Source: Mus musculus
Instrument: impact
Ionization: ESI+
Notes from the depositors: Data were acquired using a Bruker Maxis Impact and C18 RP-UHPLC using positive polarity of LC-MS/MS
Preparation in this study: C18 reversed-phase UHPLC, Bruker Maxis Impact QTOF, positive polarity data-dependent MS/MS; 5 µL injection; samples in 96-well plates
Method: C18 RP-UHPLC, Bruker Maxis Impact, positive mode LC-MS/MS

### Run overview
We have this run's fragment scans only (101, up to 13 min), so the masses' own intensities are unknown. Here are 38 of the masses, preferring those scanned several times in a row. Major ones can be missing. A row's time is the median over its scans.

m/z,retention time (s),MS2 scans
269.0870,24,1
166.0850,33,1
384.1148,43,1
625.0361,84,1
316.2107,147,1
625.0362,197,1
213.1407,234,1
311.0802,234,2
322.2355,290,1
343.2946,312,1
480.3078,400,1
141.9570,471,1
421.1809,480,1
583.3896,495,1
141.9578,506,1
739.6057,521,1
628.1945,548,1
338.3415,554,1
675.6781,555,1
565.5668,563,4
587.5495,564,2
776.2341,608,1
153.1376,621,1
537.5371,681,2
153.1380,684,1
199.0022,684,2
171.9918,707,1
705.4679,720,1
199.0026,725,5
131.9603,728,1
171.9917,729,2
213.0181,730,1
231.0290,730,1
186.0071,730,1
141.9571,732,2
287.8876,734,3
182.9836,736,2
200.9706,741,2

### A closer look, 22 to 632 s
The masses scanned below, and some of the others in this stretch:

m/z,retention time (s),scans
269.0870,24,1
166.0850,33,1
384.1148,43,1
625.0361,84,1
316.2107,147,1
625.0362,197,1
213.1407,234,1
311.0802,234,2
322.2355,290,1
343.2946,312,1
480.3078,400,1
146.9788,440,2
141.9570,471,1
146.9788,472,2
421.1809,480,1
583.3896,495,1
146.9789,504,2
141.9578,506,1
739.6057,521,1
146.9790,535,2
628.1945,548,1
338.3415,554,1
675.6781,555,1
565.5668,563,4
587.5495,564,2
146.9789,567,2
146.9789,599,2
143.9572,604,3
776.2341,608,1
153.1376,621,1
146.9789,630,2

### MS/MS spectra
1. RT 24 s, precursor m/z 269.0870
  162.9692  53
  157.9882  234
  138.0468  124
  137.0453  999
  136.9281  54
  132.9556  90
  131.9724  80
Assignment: Likely Inosine, O=c1nc[nH]c2c1ncn2C1OC(CO)C(O)C1O (C10H12N4O5, [M+H]+). A better scan would help confirm this.
Assigned peaks:
m/z 137.0453 C5H5N4O+
Ranked candidates for C10H12N4O5 [M+H]+:
Inosine, O=c1nc[nH]c2c1ncn2C1OC(CO)C(O)C1O, p=0.82
not listed, p=0.18

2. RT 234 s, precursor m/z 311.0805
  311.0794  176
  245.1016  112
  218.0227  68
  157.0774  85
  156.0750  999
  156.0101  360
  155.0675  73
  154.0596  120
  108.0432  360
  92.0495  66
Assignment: Likely Sulfadimethoxine, COc1cc(NS(=O)(=O)c2ccc(N)cc2)nc(OC)n1 (C12H14N4O4S, [M+H]+).

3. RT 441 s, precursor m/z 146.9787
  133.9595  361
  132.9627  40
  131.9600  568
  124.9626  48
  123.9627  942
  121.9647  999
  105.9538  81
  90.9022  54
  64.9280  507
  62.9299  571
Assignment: Likely inorganic or metal-containing ion.

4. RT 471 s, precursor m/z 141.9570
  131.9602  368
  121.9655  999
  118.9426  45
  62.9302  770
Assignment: Likely inorganic or metal-containing ion.

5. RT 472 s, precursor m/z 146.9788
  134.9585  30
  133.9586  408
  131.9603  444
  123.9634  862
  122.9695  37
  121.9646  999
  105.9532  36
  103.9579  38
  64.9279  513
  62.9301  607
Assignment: Likely inorganic or metal-containing ion.

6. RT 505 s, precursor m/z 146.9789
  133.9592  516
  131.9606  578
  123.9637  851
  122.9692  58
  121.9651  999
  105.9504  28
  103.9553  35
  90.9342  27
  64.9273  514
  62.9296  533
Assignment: Likely inorganic or metal-containing ion.

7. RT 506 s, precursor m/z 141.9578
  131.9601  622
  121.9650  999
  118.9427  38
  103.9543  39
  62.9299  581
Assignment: Likely inorganic or metal-containing ion.

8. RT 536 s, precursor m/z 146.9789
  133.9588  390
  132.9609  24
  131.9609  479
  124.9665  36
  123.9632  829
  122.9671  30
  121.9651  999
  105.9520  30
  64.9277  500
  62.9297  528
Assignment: Likely inorganic or metal-containing ion.

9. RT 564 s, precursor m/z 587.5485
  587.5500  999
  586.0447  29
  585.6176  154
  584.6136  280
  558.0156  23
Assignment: Composition C36H72N2NaO2+; not identified further. This ion alone may not settle the call.

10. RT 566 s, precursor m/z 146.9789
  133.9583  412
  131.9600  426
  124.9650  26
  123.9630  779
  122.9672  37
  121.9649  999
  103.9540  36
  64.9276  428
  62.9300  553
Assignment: Likely inorganic or metal-containing ion.

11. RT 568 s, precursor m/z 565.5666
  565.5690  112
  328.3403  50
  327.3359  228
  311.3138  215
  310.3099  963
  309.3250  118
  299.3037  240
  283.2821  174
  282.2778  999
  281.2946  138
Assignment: [M+H]+ of C36H72N2O2; probably N-[2-(hexadecanoylamino)ethyl]octadecanamide, CCCCCCCCCCCCCCCCCC(=O)NCCNC(=O)CCCCCCCCCCCCCCC or a near isomer. Likely class: Fatty Acyls.
Assigned peaks:
m/z 281.2946 C18H37N2+
m/z 282.2778 C18H36NO+
m/z 299.3037 C18H39N2O+
m/z 309.3250 C20H41N2+
m/z 310.3099 C20H40NO+
m/z 327.3359 C20H43N2O+
m/z 565.5690 C36H73N2O2+ (precursor)

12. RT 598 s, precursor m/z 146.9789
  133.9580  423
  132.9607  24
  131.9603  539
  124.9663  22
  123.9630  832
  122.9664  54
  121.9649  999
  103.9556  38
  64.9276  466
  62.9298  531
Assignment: Likely inorganic or metal-containing ion.

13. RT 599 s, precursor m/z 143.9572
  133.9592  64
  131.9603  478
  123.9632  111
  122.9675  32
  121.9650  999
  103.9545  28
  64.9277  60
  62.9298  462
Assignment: Likely inorganic or metal-containing ion.

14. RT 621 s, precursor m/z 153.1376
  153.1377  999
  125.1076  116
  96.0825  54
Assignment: Composition C9H17N2+; not identified further. Likely class: Azepanes.
Assigned peaks:
m/z 125.1076 C7H13N2+ (C2H4 lost)
m/z 153.1377 C9H17N2+ (precursor)

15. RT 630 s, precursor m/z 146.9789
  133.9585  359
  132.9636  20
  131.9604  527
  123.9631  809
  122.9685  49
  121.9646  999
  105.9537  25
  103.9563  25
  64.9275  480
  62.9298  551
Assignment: Likely inorganic or metal-containing ion.

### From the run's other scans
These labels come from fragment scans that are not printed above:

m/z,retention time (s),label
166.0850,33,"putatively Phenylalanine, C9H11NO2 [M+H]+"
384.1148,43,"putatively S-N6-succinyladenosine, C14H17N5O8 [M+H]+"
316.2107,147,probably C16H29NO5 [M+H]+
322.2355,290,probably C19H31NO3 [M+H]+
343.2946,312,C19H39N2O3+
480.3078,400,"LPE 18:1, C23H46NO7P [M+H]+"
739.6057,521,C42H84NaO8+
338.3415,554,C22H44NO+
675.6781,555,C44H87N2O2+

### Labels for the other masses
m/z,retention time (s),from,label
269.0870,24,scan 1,"likely Inosine, C10H12N4O5 [M+H]+"
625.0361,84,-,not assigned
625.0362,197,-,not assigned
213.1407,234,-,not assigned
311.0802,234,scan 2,"likely Sulfadimethoxine, C12H14N4O4S [M+H]+, often an added standard"
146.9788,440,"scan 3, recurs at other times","probably an inorganic or metal-containing ion (perhaps background, or a peak's tail)"
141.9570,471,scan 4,probably an inorganic or metal-containing ion
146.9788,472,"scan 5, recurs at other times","probably an inorganic or metal-containing ion (perhaps background, or a peak's tail)"
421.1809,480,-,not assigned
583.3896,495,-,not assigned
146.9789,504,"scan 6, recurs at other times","probably an inorganic or metal-containing ion (perhaps background, or a peak's tail)"
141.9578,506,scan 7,probably an inorganic or metal-containing ion
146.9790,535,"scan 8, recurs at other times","probably an inorganic or metal-containing ion (perhaps background, or a peak's tail)"
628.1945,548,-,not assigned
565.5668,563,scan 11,"likely N-[2-(hexadecanoylamino)ethyl]octadecanamide or an isomer, C36H72N2O2 [M+H]+, usually a lab contaminant"
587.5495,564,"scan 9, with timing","probably [M+Na]+ of the molecule that gives 565.5668 (likely N-[2-(hexadecanoylamino)ethyl]octadecanamide or an isomer), usually a lab contaminant"
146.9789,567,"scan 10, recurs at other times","probably an inorganic or metal-containing ion (perhaps background, or a peak's tail)"
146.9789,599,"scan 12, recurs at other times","probably an inorganic or metal-containing ion (perhaps background, or a peak's tail)"
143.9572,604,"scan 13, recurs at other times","probably an inorganic or metal-containing ion (perhaps background, or a peak's tail)"
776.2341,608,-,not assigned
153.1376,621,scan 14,C9H17N2+
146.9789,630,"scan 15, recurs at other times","probably an inorganic or metal-containing ion (perhaps background, or a peak's tail)"

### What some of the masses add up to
- At 563 s, 2 masses probably come from one molecule, likely N-[2-(hexadecanoylamino)ethyl]octadecanamide or an isomer (C36H72N2O2), usually a lab contaminant: 565.5668 [M+H]+ and 587.5495 [M+Na]+.